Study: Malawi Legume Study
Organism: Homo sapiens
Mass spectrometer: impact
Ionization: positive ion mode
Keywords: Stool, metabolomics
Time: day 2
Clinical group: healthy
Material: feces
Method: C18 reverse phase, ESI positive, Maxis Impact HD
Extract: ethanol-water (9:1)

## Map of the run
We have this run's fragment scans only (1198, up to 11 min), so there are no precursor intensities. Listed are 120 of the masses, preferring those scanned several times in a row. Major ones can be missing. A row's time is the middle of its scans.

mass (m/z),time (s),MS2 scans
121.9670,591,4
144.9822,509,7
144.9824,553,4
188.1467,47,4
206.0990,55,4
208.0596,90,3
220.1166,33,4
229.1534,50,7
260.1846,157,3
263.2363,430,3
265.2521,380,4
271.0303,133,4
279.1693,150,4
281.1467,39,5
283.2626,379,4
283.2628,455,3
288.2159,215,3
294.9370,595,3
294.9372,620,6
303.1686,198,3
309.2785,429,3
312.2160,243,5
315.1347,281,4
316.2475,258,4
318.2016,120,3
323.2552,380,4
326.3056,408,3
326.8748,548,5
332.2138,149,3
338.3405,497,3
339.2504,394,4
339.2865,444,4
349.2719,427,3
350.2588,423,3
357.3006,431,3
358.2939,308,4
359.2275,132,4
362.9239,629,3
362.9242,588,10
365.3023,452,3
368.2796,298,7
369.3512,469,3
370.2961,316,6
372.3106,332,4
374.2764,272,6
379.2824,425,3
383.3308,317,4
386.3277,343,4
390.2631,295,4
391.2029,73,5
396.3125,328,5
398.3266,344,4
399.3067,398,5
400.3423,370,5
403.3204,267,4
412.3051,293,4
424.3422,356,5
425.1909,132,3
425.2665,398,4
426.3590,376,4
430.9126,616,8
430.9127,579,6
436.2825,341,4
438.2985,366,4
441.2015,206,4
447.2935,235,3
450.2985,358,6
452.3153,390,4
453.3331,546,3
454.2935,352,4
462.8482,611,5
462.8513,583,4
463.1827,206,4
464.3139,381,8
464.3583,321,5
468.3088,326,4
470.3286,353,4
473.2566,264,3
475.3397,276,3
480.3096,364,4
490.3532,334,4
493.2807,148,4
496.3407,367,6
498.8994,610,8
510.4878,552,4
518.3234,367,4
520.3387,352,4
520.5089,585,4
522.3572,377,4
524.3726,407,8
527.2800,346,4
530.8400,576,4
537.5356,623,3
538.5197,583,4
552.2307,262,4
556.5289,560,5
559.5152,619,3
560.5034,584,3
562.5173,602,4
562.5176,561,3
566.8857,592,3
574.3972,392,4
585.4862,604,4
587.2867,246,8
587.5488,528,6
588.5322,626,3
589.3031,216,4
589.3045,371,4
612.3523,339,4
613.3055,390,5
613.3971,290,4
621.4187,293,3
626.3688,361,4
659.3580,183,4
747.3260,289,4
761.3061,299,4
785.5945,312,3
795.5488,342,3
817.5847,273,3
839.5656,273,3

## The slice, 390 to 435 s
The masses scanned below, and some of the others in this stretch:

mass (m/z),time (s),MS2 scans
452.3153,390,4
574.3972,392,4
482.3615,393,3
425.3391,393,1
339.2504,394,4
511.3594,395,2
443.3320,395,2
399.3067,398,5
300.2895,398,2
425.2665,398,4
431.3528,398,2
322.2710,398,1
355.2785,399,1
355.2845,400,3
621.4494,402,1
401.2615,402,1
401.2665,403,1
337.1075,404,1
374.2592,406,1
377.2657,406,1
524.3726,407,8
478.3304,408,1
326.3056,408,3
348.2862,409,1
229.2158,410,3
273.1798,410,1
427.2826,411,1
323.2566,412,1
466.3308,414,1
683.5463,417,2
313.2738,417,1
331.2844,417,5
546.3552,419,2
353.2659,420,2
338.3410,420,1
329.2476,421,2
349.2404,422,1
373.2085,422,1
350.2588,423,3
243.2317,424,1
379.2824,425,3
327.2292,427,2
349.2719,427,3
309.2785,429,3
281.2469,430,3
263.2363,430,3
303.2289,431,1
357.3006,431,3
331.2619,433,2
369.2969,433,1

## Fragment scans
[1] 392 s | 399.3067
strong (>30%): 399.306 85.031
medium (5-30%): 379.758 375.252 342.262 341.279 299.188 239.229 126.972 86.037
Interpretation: Ion formula probably C21H44NaO5+. Another ion of the same compound would help confirm this. Much of the strong signal is not assigned to this ion.

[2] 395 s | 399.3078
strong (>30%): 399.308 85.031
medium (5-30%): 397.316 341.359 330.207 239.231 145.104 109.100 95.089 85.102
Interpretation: Ion formula C21H44NaO5+; adduct and structure open. Another ion of the same compound would help confirm this.

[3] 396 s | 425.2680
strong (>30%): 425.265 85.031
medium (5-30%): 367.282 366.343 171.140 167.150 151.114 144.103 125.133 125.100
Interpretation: Ion formula probably C27H37O4+. A better scan would help confirm this. Much of the strong signal is not assigned to this ion.

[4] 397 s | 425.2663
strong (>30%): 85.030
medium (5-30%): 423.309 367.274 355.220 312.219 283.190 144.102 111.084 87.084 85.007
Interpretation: Ion formula probably C27H37O4+. A better scan would help confirm this. Much of the strong signal is not assigned to this ion.

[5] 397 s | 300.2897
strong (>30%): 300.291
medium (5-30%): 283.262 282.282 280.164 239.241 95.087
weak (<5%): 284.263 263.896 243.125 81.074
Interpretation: [M+H]+ of C18H37NO2; a weak lead is Palmitoylethanolamide, CCCCCCCCCCCCCCCC(=O)NCCO or something close to it.

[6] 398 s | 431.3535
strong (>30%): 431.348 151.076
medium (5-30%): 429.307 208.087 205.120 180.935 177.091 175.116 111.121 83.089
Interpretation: Ion formula probably C28H47O3+. A better scan would help confirm this.

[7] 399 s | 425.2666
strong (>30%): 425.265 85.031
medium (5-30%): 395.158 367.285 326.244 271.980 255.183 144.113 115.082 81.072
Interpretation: Ion formula probably C27H37O4+. A better scan would help confirm this.

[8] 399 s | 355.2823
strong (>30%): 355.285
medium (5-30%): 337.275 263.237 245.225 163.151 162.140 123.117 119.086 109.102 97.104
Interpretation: Tentatively the lipid MG 18:2 (C21H38O4, [M+H]+).

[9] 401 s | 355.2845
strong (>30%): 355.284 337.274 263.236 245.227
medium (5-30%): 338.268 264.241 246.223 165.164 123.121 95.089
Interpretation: Likely the lipid MG 18:2 (C21H38O4, [M+H]+).
Peak formulas, by exact mass: 355.284 C21H39O4+ (precursor); 337.274 C21H37O3+; 263.236 C18H31O+; 245.227 C18H29+; 165.164 C12H21+

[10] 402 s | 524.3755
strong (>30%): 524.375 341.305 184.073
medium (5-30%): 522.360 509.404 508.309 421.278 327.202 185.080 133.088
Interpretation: Ion formula probably C26H55NO7P+.
Peak formulas, by exact mass: 524.375 C26H55NO7P+ (precursor); 341.305 C21H41O3+; 185.080 C9H13O4+; 184.073 C5H15NO4P+

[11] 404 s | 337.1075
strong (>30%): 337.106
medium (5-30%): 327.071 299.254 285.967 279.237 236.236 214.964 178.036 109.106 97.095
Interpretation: Ion formula C18H18NaO5+; adduct and structure open. Another ion of the same compound would help confirm this.

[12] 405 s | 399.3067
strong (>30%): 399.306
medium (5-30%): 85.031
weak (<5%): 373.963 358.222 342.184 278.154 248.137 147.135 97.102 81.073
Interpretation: Ion formula C21H44NaO5+; adduct and structure open. Another ion of the same compound would help confirm this.

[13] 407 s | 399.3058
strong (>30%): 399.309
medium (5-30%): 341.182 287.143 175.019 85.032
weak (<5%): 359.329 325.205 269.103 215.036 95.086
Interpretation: Ion formula probably C21H44NaO5+. Another ion of the same compound would help confirm this.

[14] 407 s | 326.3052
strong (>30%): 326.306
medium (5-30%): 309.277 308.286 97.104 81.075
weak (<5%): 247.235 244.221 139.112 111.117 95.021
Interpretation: Ion formula probably C20H40NO2+.

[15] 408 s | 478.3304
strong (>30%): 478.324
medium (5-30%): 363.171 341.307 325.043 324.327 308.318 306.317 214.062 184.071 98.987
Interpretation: Tentative formulas, best first: C24H49NO6P+ 0.10. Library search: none.

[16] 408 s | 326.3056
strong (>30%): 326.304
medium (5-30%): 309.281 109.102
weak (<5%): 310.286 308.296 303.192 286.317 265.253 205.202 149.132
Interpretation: Ion formula C20H40NO2+; adduct and structure open.

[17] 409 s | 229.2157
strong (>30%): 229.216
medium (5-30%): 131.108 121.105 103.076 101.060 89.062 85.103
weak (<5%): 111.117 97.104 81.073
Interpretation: Likely formula C14H28O2 ([M+H]+, ion C14H29O2+). Likely class: Fatty Acyls.
Peak formulas, by exact mass: 229.216 C14H29O2+ (precursor); 131.108 C7H15O2+; 111.117 C8H15+; 103.076 C5H11O2+; 101.060 C5H9O2+; 85.103 C6H13+

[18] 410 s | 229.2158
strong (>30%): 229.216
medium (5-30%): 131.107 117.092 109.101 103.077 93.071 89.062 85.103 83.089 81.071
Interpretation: Likely formula C14H28O2 ([M+H]+, ion C14H29O2+). Likely class: Fatty Acyls.
Peak formulas, by exact mass: 229.216 C14H29O2+ (precursor); 131.107 C7H15O2+; 117.092 C6H13O2+; 109.101 C8H13+; 103.077 C5H11O2+; 93.071 C7H9+; 85.103 C6H13+; 81.071 C6H9+

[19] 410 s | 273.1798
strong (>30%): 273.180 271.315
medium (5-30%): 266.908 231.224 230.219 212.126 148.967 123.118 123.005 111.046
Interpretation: Elutes with scan 17, and together they fit one molecule, C14H28O2, as [M+H]+ there and [M+2Na-H]+ here. Going by this scan only: Fragments with one fitting formula: 123.118 C9H15+. Formula: undetermined. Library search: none.

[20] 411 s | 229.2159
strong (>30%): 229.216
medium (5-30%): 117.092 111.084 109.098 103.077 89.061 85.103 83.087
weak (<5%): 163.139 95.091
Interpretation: Ion formula C14H29O2+; adduct and structure open. A better scan would help confirm this.

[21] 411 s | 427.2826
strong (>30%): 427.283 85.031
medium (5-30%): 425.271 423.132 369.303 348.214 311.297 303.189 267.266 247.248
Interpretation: Ion formula probably C25H40NaO4+. A better scan would help confirm this.

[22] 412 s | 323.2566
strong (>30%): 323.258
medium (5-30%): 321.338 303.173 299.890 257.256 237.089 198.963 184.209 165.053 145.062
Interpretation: Ion formula probably C20H35O3+. A better scan would help confirm this.

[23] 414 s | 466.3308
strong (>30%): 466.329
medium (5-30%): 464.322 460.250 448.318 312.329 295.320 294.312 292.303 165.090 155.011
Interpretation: Ion formula C23H49NO6P+; adduct and structure open. A better scan would help confirm this.

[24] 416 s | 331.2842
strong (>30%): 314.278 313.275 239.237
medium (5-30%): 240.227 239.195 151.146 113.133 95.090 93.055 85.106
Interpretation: Likely formula C19H38O4 ([M+H]+, ion C19H39O4+). Likely class: Glycerolipids.
Peak formulas, by exact mass: 313.275 C19H37O3+; 239.237 C16H31O+; 113.133 C8H17+; 93.055 C3H9O3+

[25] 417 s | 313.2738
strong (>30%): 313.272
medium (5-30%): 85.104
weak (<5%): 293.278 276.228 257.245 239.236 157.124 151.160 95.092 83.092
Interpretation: Ion formula probably C19H37O3+. A better scan would help confirm this.

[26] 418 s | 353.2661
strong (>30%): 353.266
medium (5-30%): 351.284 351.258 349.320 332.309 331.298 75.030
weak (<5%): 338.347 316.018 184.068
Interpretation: Elutes with scan 24, and together they fit one molecule, C19H38O4, as [M+H]+ there and [M+Na]+ here. From this scan alone: Ion formula probably C21H37O4+. A better scan would help confirm this.

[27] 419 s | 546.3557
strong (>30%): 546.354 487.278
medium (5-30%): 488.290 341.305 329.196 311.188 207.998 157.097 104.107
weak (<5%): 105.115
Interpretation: Tentatively the lipid LPC 18:0 (C26H54NO7P, [M+Na]+).
Peak formulas, by exact mass: 546.354 C26H54NNaO7P+ (precursor); 487.278 C23H45NaO7P+; 341.305 C21H41O3+; 207.998 C3H8NNaO6P+; 104.107 C5H14NO+

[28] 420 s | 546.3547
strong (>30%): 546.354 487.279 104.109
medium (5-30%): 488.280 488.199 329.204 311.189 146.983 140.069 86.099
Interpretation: Likely the lipid LPC 18:0 (C26H54NO7P, [M+Na]+).
Peak formulas, by exact mass: 546.354 C26H54NNaO7P+ (precursor); 487.279 C23H45NaO7P+; 140.069 C5H11NNaO2+

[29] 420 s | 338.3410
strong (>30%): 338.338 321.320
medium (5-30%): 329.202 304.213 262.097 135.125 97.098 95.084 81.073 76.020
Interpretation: Ion formula C22H44NO+; adduct and structure open. A better scan would help confirm this.

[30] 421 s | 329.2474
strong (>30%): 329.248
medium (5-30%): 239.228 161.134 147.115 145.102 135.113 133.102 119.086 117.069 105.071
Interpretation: Ion formula probably C22H33O2+.
Peak formulas, by exact mass: 329.248 C22H33O2+ (precursor); 161.134 C12H17+; 147.115 C11H15+; 145.102 C11H13+; 133.102 C10H13+; 119.086 C9H11+; 117.069 C9H9+; 105.071 C8H9+

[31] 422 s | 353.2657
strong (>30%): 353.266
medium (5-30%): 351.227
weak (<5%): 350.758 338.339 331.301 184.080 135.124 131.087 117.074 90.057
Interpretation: Elutes with scan 24, and together they fit one molecule, C19H38O4, as [M+H]+ there and [M+Na]+ here. That would make the ion C19H38NaO4+.

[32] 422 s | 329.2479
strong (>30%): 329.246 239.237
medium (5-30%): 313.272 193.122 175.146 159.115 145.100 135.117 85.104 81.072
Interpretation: Ion formula C22H33O2+; adduct and structure open.

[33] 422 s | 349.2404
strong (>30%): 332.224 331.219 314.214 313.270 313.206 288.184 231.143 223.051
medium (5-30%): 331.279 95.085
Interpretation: Ion formula probably C21H33O4+. This spectrum alone may not be enough to confirm it. Much of the strong signal is not assigned to this ion.

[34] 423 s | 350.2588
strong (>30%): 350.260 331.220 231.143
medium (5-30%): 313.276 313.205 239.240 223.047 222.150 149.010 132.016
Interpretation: Formula: undetermined. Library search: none.

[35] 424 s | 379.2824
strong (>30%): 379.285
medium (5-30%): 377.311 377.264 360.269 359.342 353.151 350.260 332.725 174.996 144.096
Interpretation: Ion formula probably C23H39O4+. A better scan would help confirm this.

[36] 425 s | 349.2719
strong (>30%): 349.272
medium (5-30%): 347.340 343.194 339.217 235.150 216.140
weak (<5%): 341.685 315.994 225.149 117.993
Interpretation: Ion formula probably C22H37O3+. A better scan would help confirm this.

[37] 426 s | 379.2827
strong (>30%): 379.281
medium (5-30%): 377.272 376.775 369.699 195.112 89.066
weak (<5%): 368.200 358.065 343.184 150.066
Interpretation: Ion formula probably C23H39O4+. A better scan would help confirm this.

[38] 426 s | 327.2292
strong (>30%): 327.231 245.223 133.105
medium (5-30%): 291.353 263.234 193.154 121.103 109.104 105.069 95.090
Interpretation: Ion formula probably C20H32NaO2+. A better scan would help confirm this.

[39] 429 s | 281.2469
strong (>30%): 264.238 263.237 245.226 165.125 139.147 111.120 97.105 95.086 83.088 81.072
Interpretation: Ion formula C18H33O2+; adduct and structure open. A better scan would help confirm this. Much of the strong signal is not assigned to this ion.

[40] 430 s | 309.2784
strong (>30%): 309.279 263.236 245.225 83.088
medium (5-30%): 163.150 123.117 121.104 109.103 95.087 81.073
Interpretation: Ion formula C20H37O2+; adduct and structure open. Likely class: Fatty Acyls.
Peak formulas, by exact mass: 309.279 C20H37O2+ (precursor); 263.236 C18H31O+; 245.225 C18H29+; 123.117 C9H15+; 109.103 C8H13+; 95.087 C7H11+

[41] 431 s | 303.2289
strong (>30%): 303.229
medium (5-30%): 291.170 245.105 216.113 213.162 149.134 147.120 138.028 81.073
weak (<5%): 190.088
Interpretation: Ion formula probably C18H32NaO2+. A better scan would help confirm this.

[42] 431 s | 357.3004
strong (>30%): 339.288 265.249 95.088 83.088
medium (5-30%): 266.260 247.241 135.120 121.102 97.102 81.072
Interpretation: Ion formula C21H41O4+; adduct and structure open. Likely class: Glycerolipids.
Peak formulas, by exact mass: 339.288 C21H39O3+; 247.241 C18H31+; 121.102 C9H13+; 97.102 C7H13+; 81.072 C6H9+

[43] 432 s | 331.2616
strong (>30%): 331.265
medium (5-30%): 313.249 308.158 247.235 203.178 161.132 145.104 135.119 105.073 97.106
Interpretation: Fragments with one fitting formula: 135.119 C10H15+. Formula: undetermined. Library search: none.

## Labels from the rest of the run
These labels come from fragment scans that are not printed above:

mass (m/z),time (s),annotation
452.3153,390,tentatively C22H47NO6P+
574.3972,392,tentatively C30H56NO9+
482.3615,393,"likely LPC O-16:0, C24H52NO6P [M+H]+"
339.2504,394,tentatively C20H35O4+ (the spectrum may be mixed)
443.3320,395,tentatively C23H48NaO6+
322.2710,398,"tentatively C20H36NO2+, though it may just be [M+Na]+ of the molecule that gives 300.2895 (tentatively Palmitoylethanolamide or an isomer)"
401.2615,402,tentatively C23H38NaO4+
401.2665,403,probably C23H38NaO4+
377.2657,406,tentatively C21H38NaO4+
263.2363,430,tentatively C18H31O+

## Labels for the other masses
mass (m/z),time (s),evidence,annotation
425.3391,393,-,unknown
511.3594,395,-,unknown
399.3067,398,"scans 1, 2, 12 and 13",tentatively C21H44NaO5+ (the spectrum may be mixed)
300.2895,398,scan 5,"tentatively Palmitoylethanolamide or an isomer, C18H37NO2 [M+H]+"
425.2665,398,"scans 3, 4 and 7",tentatively C27H37O4+ (the spectrum may be mixed)
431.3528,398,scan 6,tentatively C28H47O3+
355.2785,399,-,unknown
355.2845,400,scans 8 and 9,"likely MG 18:2, C21H38O4 [M+H]+"
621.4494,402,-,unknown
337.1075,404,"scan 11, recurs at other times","probably C18H18NaO5+ (perhaps background, or a peak's tail)"
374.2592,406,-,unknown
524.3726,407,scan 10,tentatively C26H55NO7P+
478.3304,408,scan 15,unknown
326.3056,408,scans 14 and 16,tentatively C20H40NO2+
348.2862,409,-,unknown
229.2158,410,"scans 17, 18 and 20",probably C14H28O2 [M+H]+
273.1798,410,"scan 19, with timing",probably [M+2Na-H]+ of the molecule that gives 229.2158 (C14H28O2)
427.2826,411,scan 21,tentatively C25H40NaO4+
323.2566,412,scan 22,tentatively C20H35O3+
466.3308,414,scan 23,probably C23H49NO6P+
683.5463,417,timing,probably [2M+Na]+ of the molecule that gives 331.2844 (C19H38O4)
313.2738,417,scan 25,tentatively C19H37O3+
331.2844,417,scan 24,probably C19H38O4 [M+H]+
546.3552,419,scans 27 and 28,"likely LPC 18:0, C26H54NO7P [M+Na]+"
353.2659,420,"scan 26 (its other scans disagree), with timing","tentatively C21H37O4+, though it may just be [M+Na]+ of the molecule that gives 331.2844 (C19H38O4)"
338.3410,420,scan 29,probably C22H44NO+
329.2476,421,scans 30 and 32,tentatively C22H33O2+
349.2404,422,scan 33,tentatively C21H33O4+ (the spectrum may be mixed)
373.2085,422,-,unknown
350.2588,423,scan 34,unknown
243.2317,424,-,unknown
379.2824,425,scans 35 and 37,tentatively C23H39O4+
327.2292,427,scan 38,tentatively C20H32NaO2+
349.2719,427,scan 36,tentatively C22H37O3+
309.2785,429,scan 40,C20H37O2+
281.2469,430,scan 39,probably C18H33O2+ (the spectrum may be mixed)
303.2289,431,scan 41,tentatively C18H32NaO2+
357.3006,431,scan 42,C21H41O4+
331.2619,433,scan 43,unknown
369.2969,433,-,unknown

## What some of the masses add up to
- At 410 s, 2 masses probably come from one molecule, C14H28O2: 229.2158 [M+H]+ and 273.1798 [M+2Na-H]+.
- At 417 s, 2 masses probably come from one molecule, C19H38O4: 331.2844 [M+H]+ and 683.5463 [2M+Na]+.